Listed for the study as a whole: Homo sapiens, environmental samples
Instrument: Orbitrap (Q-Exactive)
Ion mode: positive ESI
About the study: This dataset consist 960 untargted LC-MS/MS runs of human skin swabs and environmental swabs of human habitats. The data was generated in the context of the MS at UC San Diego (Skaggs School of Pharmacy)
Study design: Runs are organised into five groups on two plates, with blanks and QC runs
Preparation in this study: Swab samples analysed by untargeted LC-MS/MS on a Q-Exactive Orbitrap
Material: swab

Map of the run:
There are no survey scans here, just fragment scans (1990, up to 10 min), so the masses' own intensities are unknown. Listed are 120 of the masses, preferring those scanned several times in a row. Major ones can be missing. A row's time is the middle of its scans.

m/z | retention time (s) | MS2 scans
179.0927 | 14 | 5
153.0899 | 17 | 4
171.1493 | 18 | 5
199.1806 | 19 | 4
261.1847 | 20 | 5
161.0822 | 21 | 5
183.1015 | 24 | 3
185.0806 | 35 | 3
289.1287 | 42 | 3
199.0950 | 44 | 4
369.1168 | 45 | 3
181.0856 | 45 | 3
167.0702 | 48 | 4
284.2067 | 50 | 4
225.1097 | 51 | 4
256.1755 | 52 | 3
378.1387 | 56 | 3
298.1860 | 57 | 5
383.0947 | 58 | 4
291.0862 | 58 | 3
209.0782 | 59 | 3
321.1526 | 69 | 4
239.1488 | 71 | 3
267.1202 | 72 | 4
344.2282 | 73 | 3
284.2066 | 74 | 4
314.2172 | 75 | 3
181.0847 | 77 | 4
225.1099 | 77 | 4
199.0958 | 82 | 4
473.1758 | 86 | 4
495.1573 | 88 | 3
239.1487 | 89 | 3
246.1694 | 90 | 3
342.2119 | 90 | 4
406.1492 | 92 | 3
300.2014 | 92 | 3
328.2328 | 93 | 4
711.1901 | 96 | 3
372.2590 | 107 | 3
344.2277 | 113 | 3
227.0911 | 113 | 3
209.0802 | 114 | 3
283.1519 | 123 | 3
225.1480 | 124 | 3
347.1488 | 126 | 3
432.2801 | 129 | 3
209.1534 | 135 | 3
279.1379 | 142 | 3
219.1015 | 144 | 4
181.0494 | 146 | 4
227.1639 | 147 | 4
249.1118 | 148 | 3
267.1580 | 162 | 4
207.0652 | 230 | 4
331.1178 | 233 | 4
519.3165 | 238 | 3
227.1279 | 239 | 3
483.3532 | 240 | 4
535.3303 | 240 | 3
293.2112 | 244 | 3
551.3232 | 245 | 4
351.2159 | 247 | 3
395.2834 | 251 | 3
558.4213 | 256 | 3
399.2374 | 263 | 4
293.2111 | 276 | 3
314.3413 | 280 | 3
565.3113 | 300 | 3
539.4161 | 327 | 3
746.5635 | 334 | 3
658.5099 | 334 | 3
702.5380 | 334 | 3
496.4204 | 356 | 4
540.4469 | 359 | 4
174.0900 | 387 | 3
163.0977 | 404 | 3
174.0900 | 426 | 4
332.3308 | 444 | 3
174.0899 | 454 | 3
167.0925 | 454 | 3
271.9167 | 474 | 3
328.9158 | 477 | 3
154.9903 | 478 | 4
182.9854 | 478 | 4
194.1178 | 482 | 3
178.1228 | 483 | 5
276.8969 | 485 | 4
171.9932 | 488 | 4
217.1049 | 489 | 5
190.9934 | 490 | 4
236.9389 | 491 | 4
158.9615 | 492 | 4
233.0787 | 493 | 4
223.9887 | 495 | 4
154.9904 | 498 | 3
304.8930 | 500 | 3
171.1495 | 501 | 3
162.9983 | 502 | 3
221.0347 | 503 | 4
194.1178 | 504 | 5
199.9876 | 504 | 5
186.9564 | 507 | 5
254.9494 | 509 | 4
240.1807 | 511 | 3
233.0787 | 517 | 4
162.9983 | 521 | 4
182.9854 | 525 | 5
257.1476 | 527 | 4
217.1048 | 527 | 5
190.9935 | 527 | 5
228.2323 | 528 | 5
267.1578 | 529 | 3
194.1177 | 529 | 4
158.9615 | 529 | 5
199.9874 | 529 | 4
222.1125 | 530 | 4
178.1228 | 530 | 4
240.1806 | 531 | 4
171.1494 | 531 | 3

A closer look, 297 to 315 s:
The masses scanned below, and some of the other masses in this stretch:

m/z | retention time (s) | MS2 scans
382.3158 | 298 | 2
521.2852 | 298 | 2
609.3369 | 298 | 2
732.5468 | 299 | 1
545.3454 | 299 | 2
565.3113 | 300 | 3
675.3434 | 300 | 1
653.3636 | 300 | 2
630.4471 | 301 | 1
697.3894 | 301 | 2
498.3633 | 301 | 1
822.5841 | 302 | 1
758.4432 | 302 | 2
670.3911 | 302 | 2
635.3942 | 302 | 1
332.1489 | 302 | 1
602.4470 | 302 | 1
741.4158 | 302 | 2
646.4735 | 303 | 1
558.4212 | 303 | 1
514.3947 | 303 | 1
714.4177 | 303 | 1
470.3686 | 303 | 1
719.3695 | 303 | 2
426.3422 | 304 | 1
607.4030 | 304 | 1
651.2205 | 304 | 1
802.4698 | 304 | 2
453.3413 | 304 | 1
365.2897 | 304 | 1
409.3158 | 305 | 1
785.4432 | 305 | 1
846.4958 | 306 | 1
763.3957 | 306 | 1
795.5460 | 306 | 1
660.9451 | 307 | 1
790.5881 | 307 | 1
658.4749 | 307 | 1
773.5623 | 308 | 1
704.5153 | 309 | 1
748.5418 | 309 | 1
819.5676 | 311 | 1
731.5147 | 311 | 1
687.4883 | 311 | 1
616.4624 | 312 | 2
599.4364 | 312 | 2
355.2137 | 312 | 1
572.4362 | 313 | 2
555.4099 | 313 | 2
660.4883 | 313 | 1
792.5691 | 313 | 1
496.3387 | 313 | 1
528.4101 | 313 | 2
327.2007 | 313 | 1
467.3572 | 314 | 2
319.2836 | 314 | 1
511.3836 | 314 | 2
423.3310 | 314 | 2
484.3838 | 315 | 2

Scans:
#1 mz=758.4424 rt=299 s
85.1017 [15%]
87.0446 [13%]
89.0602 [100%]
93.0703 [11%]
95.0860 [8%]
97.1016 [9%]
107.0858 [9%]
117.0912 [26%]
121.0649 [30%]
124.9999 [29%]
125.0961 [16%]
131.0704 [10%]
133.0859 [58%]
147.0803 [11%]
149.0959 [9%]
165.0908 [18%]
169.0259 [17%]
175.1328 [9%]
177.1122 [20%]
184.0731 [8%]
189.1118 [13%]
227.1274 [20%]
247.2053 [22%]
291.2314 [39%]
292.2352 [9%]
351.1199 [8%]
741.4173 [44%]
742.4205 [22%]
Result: Tentatively CCCCCCCCCc1ccc(OCCOCCOCCOCCOCCOCCOCCOCCOCCOCCOP(=O)(O)O)cc1 or a related isomer (C35H65O14P, [M+NH4]+). Estimated probability 0.51.
Peak assignments:
85.1017 C6H13+
87.0446 C4H7O2+
89.0602 C4H9O2+
93.0703 C7H9+
95.0860 C7H11+
97.1016 C7H13+
107.0858 C8H11+
117.0912 C6H13O2+
121.0649 C8H9O+
124.9999 C2H6O4P+
125.0961 C8H13O+
131.0704 C6H11O3+
147.0803 C10H11O+
149.0959 C10H13O+
165.0908 C10H13O2+
169.0259 C4H10O5P+
175.1328 C9H19O3+
184.0731 C5H15NO4P+
189.1118 C9H17O4+
227.1274 C12H19O4+
247.2053 C17H27O+
291.2314 C19H31O2+
351.1199 C14H24O8P+
741.4173 C35H66O14P+ (NH3 lost)
Possible structures for C35H65O14P [M+NH4]+ (probability):
CCCCCCCCCc1ccc(OCCOCCOCCOCCOCCOCCOCCOCCOCCOCCOP(=O)(O)O)cc1 0.34
CCCCCCCCCc1ccccc1OCCOCCOCCOCCOCCOCCOCCOCCOCCOCCOP(=O)(O)O 0.15
something else 0.51

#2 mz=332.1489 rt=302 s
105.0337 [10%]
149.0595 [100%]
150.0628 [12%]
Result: [M+NH4]+ of C18H18O5: Diethylene glycol dibenzoate, O=C(OCCOCCOC(=O)c1ccccc1)c1ccccc1. Estimated probability 0.97. Class: Benzene and substituted derivatives.
Peak assignments:
105.0337 C7H5O+ benzoyl
149.0595 C9H9O2+ (piece *CCOC(=O)c1ccccc1)
Possible structures for C18H18O5 [M+NH4]+ (probability):
Diethylene glycol dibenzoate, O=C(OCCOCCOC(=O)c1ccccc1)c1ccccc1 0.97
something else 0.03

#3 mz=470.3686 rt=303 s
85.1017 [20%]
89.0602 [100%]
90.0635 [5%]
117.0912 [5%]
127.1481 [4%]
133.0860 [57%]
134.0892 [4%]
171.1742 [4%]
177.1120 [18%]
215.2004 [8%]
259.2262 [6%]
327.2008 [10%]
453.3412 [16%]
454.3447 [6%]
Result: [M+NH4]+ of C23H48O8; best candidate, uncertain: CCCCCCCCCOCCOCCOCCOCCOCCOCCOCCO. Estimated probability 0.62. Class: Organooxygen compounds.
Peak assignments:
85.1017 C6H13+
89.0602 C4H9O2+
117.0912 C6H13O2+
127.1481 C9H19+
171.1742 C11H23O+
215.2004 C13H27O2+
327.2008 C14H31O8+ (C9H21N lost)
453.3412 C23H49O8+ (NH3 lost)
Possible structures for C23H48O8 [M+NH4]+ (probability):
CCCCCCCCCOCCOCCOCCOCCOCCOCCOCCO 0.62
something else 0.38

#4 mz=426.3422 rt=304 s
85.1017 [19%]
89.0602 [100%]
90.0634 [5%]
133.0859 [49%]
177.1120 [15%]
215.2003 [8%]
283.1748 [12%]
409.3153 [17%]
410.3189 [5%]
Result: [M+NH4]+ of C21H44O7; best candidate, uncertain: CCCCCCCCCOCCOCCOCCOCCOCCOCCO. Estimated probability 0.66. Class: Organooxygen compounds.
Peak assignments:
85.1017 C6H13+
89.0602 C4H9O2+
215.2003 C13H27O2+
283.1748 C12H27O7+ (C9H21N lost)
409.3153 C21H45O7+ (NH3 lost)
Possible structures for C21H44O7 [M+NH4]+ (probability):
CCCCCCCCCOCCOCCOCCOCCOCCOCCO 0.66
something else 0.34

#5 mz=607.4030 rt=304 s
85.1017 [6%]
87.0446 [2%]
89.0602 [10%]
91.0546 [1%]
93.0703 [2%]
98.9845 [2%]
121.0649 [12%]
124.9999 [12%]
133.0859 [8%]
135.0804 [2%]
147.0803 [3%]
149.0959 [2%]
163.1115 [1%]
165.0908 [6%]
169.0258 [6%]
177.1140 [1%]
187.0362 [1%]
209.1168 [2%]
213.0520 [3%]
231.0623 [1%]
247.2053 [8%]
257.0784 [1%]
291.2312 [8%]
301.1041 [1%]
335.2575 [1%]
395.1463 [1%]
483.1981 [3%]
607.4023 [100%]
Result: Likely formula C29H60O11 ([M+Na]+, ion C29H60NaO11+). This ion alone may not settle the call. Estimated probability 0.85.
Peak assignments:
85.1017 C6H13+
87.0446 C4H7O2+
89.0602 C4H9O2+
91.0546 C7H7+
93.0703 C7H9+
121.0649 C8H9O+
135.0804 C9H11O+
147.0803 C10H11O+
149.0959 C10H13O+
163.1115 C11H15O+
165.0908 C10H13O2+
209.1168 C12H17O3+
247.2053 C17H27O+
291.2312 C19H31O2+
607.4023 C29H60NaO11+ (precursor)

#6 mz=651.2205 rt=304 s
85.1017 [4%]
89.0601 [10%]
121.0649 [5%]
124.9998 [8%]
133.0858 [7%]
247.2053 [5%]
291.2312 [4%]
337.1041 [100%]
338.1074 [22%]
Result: Comes out with scan 2, and together they fit one molecule, C18H18O5, as [M+NH4]+ there and [2M+Na]+ here. That would make the ion C36H36NaO10+.
Peak assignments:
85.1017 C6H13+
121.0649 C8H9O+
247.2053 C17H27O+
337.1041 C18H18NaO5+

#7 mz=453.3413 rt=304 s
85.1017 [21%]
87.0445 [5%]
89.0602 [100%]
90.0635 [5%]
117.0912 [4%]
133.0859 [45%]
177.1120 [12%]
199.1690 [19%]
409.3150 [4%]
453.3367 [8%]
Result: Comes out with scan 3, and together they fit one molecule, C23H48O8, as [M+NH4]+ there and [M+H]+ here. The ion is then C23H49O8+.
Peak assignments:
85.1017 C6H13+
87.0445 C4H7O2+
89.0602 C4H9O2+
117.0912 C6H13O2+
199.1690 C12H23O2+
409.3150 C21H45O7+ (C2H4O lost)

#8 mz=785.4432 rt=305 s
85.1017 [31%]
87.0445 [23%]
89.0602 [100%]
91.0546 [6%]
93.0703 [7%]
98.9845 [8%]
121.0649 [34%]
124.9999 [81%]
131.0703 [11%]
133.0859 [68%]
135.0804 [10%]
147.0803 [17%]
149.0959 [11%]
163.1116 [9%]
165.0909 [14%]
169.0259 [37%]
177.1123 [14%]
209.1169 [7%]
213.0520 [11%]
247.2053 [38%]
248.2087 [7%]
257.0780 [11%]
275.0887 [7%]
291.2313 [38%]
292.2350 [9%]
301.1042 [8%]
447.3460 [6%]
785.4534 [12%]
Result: By mass alone: 135.0804 C9H11O+, 131.0703 C6H11O3+, 121.0649 C8H9O+, 93.0703 C7H9+, 91.0546 C7H7+, 89.0602 C4H9O2+, 87.0445 C4H7O2+, 85.1017 C6H13+. Commonly read as 89.0602 (polyethylene glycol unit), though other structures fit.

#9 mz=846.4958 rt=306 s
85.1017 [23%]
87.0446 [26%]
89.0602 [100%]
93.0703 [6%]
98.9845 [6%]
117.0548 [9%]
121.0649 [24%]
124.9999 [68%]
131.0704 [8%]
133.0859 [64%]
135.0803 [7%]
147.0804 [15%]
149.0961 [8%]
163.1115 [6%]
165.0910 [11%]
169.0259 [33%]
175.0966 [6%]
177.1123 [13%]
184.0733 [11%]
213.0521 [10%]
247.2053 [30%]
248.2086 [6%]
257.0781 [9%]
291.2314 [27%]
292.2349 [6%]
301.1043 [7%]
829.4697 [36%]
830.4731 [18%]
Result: Likely formula C39H73O16P ([M+NH4]+, ion C39H77NO16P+). Estimated probability 0.72.
Peak assignments:
85.1017 C6H13+
87.0446 C4H7O2+
89.0602 C4H9O2+
93.0703 C7H9+
98.9845 H4O4P+
117.0548 C5H9O3+
121.0649 C8H9O+
124.9999 C2H6O4P+
131.0704 C6H11O3+
135.0803 C9H11O+
147.0804 C10H11O+
149.0961 C10H13O+
163.1115 C11H15O+
165.0910 C10H13O2+
169.0259 C4H10O5P+
175.0966 C8H15O4+
184.0733 C5H15NO4P+
213.0521 C6H14O6P+
247.2053 C17H27O+
257.0781 C8H18O7P+
291.2314 C19H31O2+
301.1043 C10H22O8P+
829.4697 C39H74O16P+ (NH3 lost)
Possible structures for C39H73O16P [M+NH4]+ (probability):
CCCCCCCCCc1ccc(OCCOCCOCCOCCOCCOCCOCCOCCOCCOCCOCCOCCOP(=O)(O)O)cc1 (in silico) 0.17
something else 0.83

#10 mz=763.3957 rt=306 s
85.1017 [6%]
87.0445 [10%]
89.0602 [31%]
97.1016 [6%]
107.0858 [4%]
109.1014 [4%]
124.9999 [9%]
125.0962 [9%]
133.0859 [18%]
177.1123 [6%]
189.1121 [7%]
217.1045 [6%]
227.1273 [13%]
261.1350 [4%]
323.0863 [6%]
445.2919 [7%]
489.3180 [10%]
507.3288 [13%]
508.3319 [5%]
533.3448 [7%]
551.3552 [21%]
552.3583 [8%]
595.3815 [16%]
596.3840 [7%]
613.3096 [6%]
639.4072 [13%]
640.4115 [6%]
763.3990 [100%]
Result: Comes out with scan 1, and together they fit one molecule, C35H65O14P, as [M+NH4]+ there and [M+Na]+ here. That would make the ion C35H65NaO14P+.
Peak assignments:
85.1017 C6H13+
87.0445 C4H7O2+
89.0602 C4H9O2+
97.1016 C7H13+
107.0858 C8H11+
109.1014 C8H13+
125.0962 C8H13O+
189.1121 C9H17O4+
217.1045 C8H18NaO5+
227.1273 C12H19O4+
507.3288 C27H48NaO7+
551.3552 C29H52NaO8+
613.3096 C29H51NaO10P+ (C6H14O4 lost)
639.4072 C33H60NaO10+ (C2H5O4P lost)
763.3990 C35H65NaO14P+ (precursor)

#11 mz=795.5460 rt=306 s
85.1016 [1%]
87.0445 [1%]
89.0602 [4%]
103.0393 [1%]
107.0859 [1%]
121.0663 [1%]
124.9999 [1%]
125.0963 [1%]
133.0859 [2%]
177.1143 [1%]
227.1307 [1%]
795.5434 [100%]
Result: [M+Na]+ of C39H80O14; best candidate, uncertain: CC(O)COC(C)COC(C)COC(C)COC(C)COC(C)COC(C)COC(C)COC(C)COC(C)COC(C)COC(C)COC(C)CO. This ion alone may not settle the call. Estimated probability 0.51.
Peak assignments:
85.1016 C6H13+
87.0445 C4H7O2+
89.0602 C4H9O2+
103.0393 C4H7O3+
107.0859 C8H11+
125.0963 C8H13O+
795.5434 C39H80NaO14+ (precursor)

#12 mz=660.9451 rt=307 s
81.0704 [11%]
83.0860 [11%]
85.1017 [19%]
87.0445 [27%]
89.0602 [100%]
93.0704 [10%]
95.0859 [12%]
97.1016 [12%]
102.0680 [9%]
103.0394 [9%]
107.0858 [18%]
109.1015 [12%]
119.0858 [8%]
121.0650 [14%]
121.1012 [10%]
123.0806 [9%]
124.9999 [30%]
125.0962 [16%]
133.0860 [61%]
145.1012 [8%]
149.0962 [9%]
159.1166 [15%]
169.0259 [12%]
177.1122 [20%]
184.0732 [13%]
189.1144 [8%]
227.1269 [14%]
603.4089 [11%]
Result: By mass alone: 159.1166 C12H15+, 149.0962 C10H13O+, 145.1012 C11H13+, 125.0962 C8H13O+, 123.0806 C8H11O+, 121.1012 C9H13+, 121.0650 C8H9O+, 119.0858 C9H11+, 109.1015 C8H13+, 107.0858 C8H11+, 103.0394 C4H7O3+, 97.1016 C7H13+, 95.0859 C7H11+, 93.0704 C7H9+, 89.0602 C4H9O2+, 87.0445 C4H7O2+, 85.1017 C6H13+, 83.0860 C6H11+, 81.0704 C6H9+. Commonly read as 89.0602 (polyethylene glycol unit), though other structures fit.

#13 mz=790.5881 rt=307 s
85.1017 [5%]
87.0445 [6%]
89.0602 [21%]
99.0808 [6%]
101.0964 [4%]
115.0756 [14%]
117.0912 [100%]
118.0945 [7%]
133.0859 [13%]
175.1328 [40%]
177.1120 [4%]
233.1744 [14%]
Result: Elutes with scan 11, and the two masses fit one molecule, C39H80O14, as [M+Na]+ there and [M+NH4]+ here. [M+NH4]+ of C39H80O14, probably CC(O)COC(C)COC(C)COC(C)COC(C)COC(C)COC(C)COC(C)COC(C)COC(C)COC(C)COC(C)COC(C)CO. Estimated probability 0.74. Class: Organooxygen compounds.
Peak assignments:
85.1017 C6H13+
87.0445 C4H7O2+
89.0602 C4H9O2+ (piece *COC(C)CO)
99.0808 C6H11O+
101.0964 C6H13O+
115.0756 C6H11O2+
117.0912 C6H13O2+
175.1328 C9H19O3+
233.1744 C12H25O4+
Possible structures for C39H80O14 [M+NH4]+ (probability):
CC(O)COC(C)COC(C)COC(C)COC(C)COC(C)COC(C)COC(C)COC(C)COC(C)COC(C)COC(C)COC(C)CO 0.74
something else 0.26

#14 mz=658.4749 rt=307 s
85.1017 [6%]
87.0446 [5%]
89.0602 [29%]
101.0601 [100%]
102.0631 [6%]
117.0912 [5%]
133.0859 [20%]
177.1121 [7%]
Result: Best ion formula, uncertain: C32H68NO12+. Estimated probability 0.77.
Peak assignments:
85.1017 C6H13+
87.0446 C4H7O2+
89.0602 C4H9O2+
101.0601 C5H9O2+
117.0912 C6H13O2+
Possible structures for C32H64O12 [M+NH4]+ (probability):
CC(=O)OC(C)COC(C)COC(C)COC(C)COC(C)COC(C)COC(C)COC(C)COC(C)COC(C)CO (in silico) 0.06
CC(=O)OCC(C)OCC(C)OCC(C)OCC(C)OCC(C)OCC(C)OCC(C)OCC(C)OCC(C)OCC(C)O (in silico) 0.04
CCC(=O)OCCOCC(C)OCC(C)OCC(C)OCC(C)OCC(C)OCC(C)OCC(C)OCC(C)OCC(C)O (in silico) 0.03
something else 0.87

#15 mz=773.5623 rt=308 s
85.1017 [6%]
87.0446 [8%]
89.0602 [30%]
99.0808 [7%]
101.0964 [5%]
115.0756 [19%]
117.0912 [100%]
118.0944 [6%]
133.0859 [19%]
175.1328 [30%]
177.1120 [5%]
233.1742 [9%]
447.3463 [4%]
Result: Comes out with scan 13, and the two masses fit one molecule, C39H80O14, as [M+NH4]+ there and [M+H]+ here. [M+H]+ of C39H80O14; best candidate, uncertain: CC(O)COC(C)COC(C)COC(C)COC(C)COC(C)COC(C)COC(C)COC(C)COC(C)COC(C)COC(C)COC(C)CO. Estimated probability 0.63. Class: Organooxygen compounds.
Peak assignments:
85.1017 C6H13+
87.0446 C4H7O2+
89.0602 C4H9O2+
99.0808 C6H11O+
101.0964 C6H13O+
115.0756 C6H11O2+
117.0912 C6H13O2+
175.1328 C9H19O3+
233.1742 C12H25O4+
Possible structures for C39H80O14 [M+H]+ (probability):
CC(O)COC(C)COC(C)COC(C)COC(C)COC(C)COC(C)COC(C)COC(C)COC(C)COC(C)COC(C)COC(C)CO 0.63
something else 0.37

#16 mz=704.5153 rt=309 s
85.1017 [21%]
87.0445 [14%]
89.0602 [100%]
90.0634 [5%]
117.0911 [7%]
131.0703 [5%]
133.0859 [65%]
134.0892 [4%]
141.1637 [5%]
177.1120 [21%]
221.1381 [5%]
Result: Tentatively CCCCCCCCCCOCCOCCOCCOCCOCCOCCOCCOCCOCCOCCOCCOCCO or a related isomer (C34H70O13, [M+NH4]+). Estimated probability 0.54. Class: Organooxygen compounds.
Peak assignments:
85.1017 C6H13+
87.0445 C4H7O2+
89.0602 C4H9O2+
117.0911 C6H13O2+
131.0703 C6H11O3+
141.1637 C10H21+
221.1381 C10H21O5+

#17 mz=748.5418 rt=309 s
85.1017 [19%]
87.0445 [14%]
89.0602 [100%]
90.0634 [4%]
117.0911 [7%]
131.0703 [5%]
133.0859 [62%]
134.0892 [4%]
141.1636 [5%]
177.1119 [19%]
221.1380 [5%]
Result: Tentatively CCCCCCCCCCOCCOCCOCCOCCOCCOCCOCCOCCOCCOCCOCCOCCOCCO or a related isomer (C36H74O14, [M+NH4]+). Estimated probability 0.58.
Peak assignments:
85.1017 C6H13+
87.0445 C4H7O2+
89.0602 C4H9O2+
117.0911 C6H13O2+
131.0703 C6H11O3+
141.1636 C10H21+
221.1380 C10H21O5+

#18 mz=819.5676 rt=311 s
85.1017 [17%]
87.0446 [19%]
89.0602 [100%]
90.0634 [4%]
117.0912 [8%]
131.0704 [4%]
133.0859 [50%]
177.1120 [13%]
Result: Best ion formula, uncertain: C40H83O16+. Estimated probability 0.84. Class: Organooxygen compounds.
Peak assignments:
85.1017 C6H13+
87.0446 C4H7O2+
89.0602 C4H9O2+
117.0912 C6H13O2+
131.0704 C6H11O3+

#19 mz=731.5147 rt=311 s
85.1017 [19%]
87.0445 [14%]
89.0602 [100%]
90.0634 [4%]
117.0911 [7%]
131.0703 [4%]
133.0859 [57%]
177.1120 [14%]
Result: Appears at about the same time as scan 17, and together they fit one molecule, C36H74O14, as [M+NH4]+ there and [M+H]+ here. So this ion is probably C36H75O14+.
Peak assignments:
85.1017 C6H13+
87.0445 C4H7O2+
89.0602 C4H9O2+
117.0911 C6H13O2+
131.0703 C6H11O3+

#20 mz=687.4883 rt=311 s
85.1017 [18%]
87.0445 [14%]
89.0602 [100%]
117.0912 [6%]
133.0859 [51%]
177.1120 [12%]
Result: Appears at about the same time as scan 16, and the two masses fit one molecule, C34H70O13, as [M+NH4]+ there and [M+H]+ here. So this ion is probably C34H71O13+.
Peak assignments:
85.1017 C6H13+
87.0445 C4H7O2+
89.0602 C4H9O2+
117.0912 C6H13O2+

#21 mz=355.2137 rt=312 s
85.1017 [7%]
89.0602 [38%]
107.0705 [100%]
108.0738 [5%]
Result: Likely 2-(2-dodecoxyethoxy)ethyl hydrogen sulfate, CCCCCCCCCCCCOCCOCCOS(=O)(=O)O or a close isomer (C16H34O6S, [M+H]+). Estimated probability 0.74. Class: Organic sulfuric acids and derivatives.
Peak assignments:
85.1017 C6H13+
89.0602 C4H9O2+
107.0705 C4H11O3+

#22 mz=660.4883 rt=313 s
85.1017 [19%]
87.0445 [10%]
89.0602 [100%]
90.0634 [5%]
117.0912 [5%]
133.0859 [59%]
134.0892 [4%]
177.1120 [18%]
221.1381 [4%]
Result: Tentatively CCCCCCCCCCOCCOCCOCCOCCOCCOCCOCCOCCOCCOCCOCCO or a related isomer (C32H66O12, [M+NH4]+). Estimated probability 0.59. Class: Organooxygen compounds.
Peak assignments:
85.1017 C6H13+
87.0445 C4H7O2+
89.0602 C4H9O2+
117.0912 C6H13O2+
221.1381 C10H21O5+

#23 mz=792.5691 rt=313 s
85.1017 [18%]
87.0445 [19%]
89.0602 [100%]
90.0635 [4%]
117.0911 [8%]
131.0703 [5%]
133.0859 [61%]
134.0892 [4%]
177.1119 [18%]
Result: Tentatively CCCCCCCCCCOCCOCCOCCOCCOCCOCCOCCOCCOCCOCCOCCOCCOCCOCCO or a related isomer (C38H78O15, [M+NH4]+). Estimated probability 0.69.
Peak assignments:
85.1017 C6H13+
87.0445 C4H7O2+
89.0602 C4H9O2+
117.0911 C6H13O2+
131.0703 C6H11O3+

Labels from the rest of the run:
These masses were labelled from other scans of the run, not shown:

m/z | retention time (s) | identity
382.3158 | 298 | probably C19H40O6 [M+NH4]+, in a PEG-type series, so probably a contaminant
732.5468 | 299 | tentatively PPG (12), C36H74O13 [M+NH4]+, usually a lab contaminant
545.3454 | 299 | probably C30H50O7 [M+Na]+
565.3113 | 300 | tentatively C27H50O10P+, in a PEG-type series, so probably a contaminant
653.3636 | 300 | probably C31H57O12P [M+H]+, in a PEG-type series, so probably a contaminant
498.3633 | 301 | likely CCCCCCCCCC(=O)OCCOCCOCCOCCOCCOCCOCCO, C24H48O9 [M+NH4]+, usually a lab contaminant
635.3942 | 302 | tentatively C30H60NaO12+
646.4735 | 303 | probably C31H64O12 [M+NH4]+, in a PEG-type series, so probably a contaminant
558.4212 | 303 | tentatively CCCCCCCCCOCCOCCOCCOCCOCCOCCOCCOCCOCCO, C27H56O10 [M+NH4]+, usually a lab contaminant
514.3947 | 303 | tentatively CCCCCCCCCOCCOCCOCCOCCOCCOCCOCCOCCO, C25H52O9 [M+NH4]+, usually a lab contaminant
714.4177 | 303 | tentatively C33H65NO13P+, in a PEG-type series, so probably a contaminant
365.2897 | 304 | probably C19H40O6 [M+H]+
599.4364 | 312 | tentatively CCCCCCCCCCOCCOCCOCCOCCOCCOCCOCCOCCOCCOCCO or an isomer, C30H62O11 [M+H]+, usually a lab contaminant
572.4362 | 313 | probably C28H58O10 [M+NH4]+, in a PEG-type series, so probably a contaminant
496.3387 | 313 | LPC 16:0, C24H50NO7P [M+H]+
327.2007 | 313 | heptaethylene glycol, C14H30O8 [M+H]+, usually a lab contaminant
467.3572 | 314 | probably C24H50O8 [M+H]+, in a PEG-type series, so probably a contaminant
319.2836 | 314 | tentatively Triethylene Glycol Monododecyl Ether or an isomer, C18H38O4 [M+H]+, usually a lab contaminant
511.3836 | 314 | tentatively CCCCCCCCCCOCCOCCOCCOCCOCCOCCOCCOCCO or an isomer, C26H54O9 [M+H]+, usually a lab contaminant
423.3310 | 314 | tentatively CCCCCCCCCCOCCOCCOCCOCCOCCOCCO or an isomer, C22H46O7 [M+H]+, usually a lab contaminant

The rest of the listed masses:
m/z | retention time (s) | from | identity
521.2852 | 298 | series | likely a PEG-type polymer or detergent, one of a series 44.026 Da apart in neutral mass
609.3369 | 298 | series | likely a PEG-type polymer or detergent, one of a series 44.026 Da apart in neutral mass
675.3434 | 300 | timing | probably [M+Na]+ of the molecule that gives 653.3636 (C31H57O12P), in a PEG-type series, so probably a contaminant
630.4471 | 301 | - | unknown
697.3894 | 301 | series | likely a PEG-type polymer or detergent, one of a series 44.026 Da apart in neutral mass
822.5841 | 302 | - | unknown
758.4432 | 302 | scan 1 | tentatively CCCCCCCCCc1ccc(OCCOCCOCCOCCOCCOCCOCCOCCOCCOCCOP(=O)(O)O)cc1 or an isomer, C35H65O14P [M+NH4]+, usually a lab contaminant
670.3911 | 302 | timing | probably [M+NH4]+ of the molecule that gives 653.3636 (C31H57O12P), in a PEG-type series, so probably a contaminant
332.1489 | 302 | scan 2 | Diethylene glycol dibenzoate, C18H18O5 [M+NH4]+, usually a lab contaminant
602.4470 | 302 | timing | probably [M+NH4]+ of the molecule that gives 607.4030 (C29H60O11)
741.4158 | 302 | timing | probably [M+H]+ of the molecule that gives 758.4432 (C35H65O14P), usually a lab contaminant
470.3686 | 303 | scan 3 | tentatively CCCCCCCCCOCCOCCOCCOCCOCCOCCOCCO, C23H48O8 [M+NH4]+, usually a lab contaminant
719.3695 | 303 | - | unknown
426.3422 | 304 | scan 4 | tentatively CCCCCCCCCOCCOCCOCCOCCOCCOCCO, C21H44O7 [M+NH4]+, usually a lab contaminant
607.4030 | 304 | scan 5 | probably C29H60O11 [M+Na]+
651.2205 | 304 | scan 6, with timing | probably [2M+Na]+ of the molecule that gives 332.1489 (Diethylene glycol dibenzoate), usually a lab contaminant
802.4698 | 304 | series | likely a PEG-type polymer or detergent, one of a series 44.026 Da apart in neutral mass
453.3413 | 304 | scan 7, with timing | probably [M+H]+ of the molecule that gives 470.3686 (tentatively CCCCCCCCCOCCOCCOCCOCCOCCOCCOCCO), usually a lab contaminant
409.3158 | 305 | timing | probably [M+H]+ of the molecule that gives 426.3422 (tentatively CCCCCCCCCOCCOCCOCCOCCOCCOCCO), usually a lab contaminant
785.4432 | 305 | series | likely a PEG-type polymer or detergent, one of a series 44.026 Da apart in neutral mass
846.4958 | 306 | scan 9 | probably C39H73O16P [M+NH4]+, in a PEG-type series, so probably a contaminant
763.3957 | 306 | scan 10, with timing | probably [M+Na]+ of the molecule that gives 758.4432 (C35H65O14P), usually a lab contaminant
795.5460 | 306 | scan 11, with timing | probably [M+Na]+ of the molecule that gives 790.5881 (C39H80O14), usually a lab contaminant
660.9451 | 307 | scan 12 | unknown
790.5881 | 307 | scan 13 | likely CC(O)COC(C)COC(C)COC(C)COC(C)COC(C)COC(C)COC(C)COC(C)COC(C)COC(C)COC(C)COC(C)CO, C39H80O14 [M+NH4]+, usually a lab contaminant
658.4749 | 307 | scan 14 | tentatively C32H68NO12+
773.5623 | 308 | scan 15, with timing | probably [M+H]+ of the molecule that gives 790.5881 (C39H80O14), usually a lab contaminant
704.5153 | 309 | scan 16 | tentatively CCCCCCCCCCOCCOCCOCCOCCOCCOCCOCCOCCOCCOCCOCCOCCO or an isomer, C34H70O13 [M+NH4]+, usually a lab contaminant
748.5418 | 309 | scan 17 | tentatively CCCCCCCCCCOCCOCCOCCOCCOCCOCCOCCOCCOCCOCCOCCOCCOCCO or an isomer, C36H74O14 [M+NH4]+, usually a lab contaminant
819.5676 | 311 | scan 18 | tentatively C40H83O16+
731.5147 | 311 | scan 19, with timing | probably [M+H]+ of the molecule that gives 748.5418 (C36H74O14), usually a lab contaminant
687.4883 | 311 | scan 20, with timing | probably [M+H]+ of the molecule that gives 704.5153 (C34H70O13), usually a lab contaminant
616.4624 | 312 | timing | probably [M+NH4]+ of the molecule that gives 599.4364 (tentatively CCCCCCCCCCOCCOCCOCCOCCOCCOCCOCCOCCOCCOCCO or an isomer), usually a lab contaminant
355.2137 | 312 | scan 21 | likely 2-(2-dodecoxyethoxy)ethyl hydrogen sulfate or an isomer, C16H34O6S [M+H]+, usually a lab contaminant
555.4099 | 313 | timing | probably [M+H]+ of the molecule that gives 572.4362 (C28H58O10), in a PEG-type series, so probably a contaminant
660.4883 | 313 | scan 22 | tentatively CCCCCCCCCCOCCOCCOCCOCCOCCOCCOCCOCCOCCOCCOCCO or an isomer, C32H66O12 [M+NH4]+, usually a lab contaminant
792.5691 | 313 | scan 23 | tentatively CCCCCCCCCCOCCOCCOCCOCCOCCOCCOCCOCCOCCOCCOCCOCCOCCOCCO or an isomer, C38H78O15 [M+NH4]+, usually a lab contaminant
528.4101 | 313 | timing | probably [M+NH4]+ of the molecule that gives 511.3836 (tentatively CCCCCCCCCCOCCOCCOCCOCCOCCOCCOCCOCCO or an isomer), usually a lab contaminant
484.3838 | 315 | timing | probably [M+NH4]+ of the molecule that gives 467.3572 (C24H50O8), in a PEG-type series, so probably a contaminant

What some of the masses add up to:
- At 300 s, 3 masses probably come from one molecule, C31H57O12P, in a PEG-type series, so probably a contaminant: 653.3636 [M+H]+, 675.3434 [M+Na]+ and 670.3911 [M+NH4]+.
- At 302 s, 3 masses probably come from one molecule, tentatively CCCCCCCCCc1ccc(OCCOCCOCCOCCOCCOCCOCCOCCOCCOCCOP(=O)(O)O)cc1 or an isomer (C35H65O14P), usually a lab contaminant: 758.4432 [M+NH4]+, 741.4158 [M+H]+ and 763.3957 [M+Na]+.
- At 302 s, 2 masses probably come from one molecule, Diethylene glycol dibenzoate (C18H18O5), usually a lab contaminant: 332.1489 [M+NH4]+ and 651.2205 [2M+Na]+.
- At 303 s, 2 masses probably come from one molecule, tentatively CCCCCCCCCOCCOCCOCCOCCOCCOCCOCCO (C23H48O8), usually a lab contaminant: 470.3686 [M+NH4]+ and 453.3413 [M+H]+.
- At 304 s, 2 masses probably come from one molecule, tentatively CCCCCCCCCOCCOCCOCCOCCOCCOCCO (C21H44O7), usually a lab contaminant: 426.3422 [M+NH4]+ and 409.3158 [M+H]+.
- At 304 s, 2 masses probably come from one molecule, C29H60O11: 607.4030 [M+Na]+ and 602.4470 [M+NH4]+.
- At 307 s, 3 masses probably come from one molecule, likely CC(O)COC(C)COC(C)COC(C)COC(C)COC(C)COC(C)COC(C)COC(C)COC(C)COC(C)COC(C)COC(C)CO (C39H80O14), usually a lab contaminant: 790.5881 [M+NH4]+, 773.5623 [M+H]+ and 795.5460 [M+Na]+.
- At 309 s, 2 masses probably come from one molecule, tentatively CCCCCCCCCCOCCOCCOCCOCCOCCOCCOCCOCCOCCOCCOCCOCCO or an isomer (C34H70O13), usually a lab contaminant: 704.5153 [M+NH4]+ and 687.4883 [M+H]+.
- At 309 s, 2 masses probably come from one molecule, tentatively CCCCCCCCCCOCCOCCOCCOCCOCCOCCOCCOCCOCCOCCOCCOCCOCCO or an isomer (C36H74O14), usually a lab contaminant: 748.5418 [M+NH4]+ and 731.5147 [M+H]+.
- At 312 s, 2 masses probably come from one molecule, tentatively CCCCCCCCCCOCCOCCOCCOCCOCCOCCOCCOCCOCCOCCO or an isomer (C30H62O11), usually a lab contaminant: 599.4364 [M+H]+ and 616.4624 [M+NH4]+.
- At 313 s, 2 masses probably come from one molecule, C28H58O10, in a PEG-type series, so probably a contaminant: 572.4362 [M+NH4]+ and 555.4099 [M+H]+.
- At 314 s, 2 masses probably come from one molecule, C24H50O8, in a PEG-type series, so probably a contaminant: 467.3572 [M+H]+ and 484.3838 [M+NH4]+.
- At 314 s, 2 masses probably come from one molecule, tentatively CCCCCCCCCCOCCOCCOCCOCCOCCOCCOCCOCCO or an isomer (C26H54O9), usually a lab contaminant: 511.3836 [M+H]+ and 528.4101 [M+NH4]+.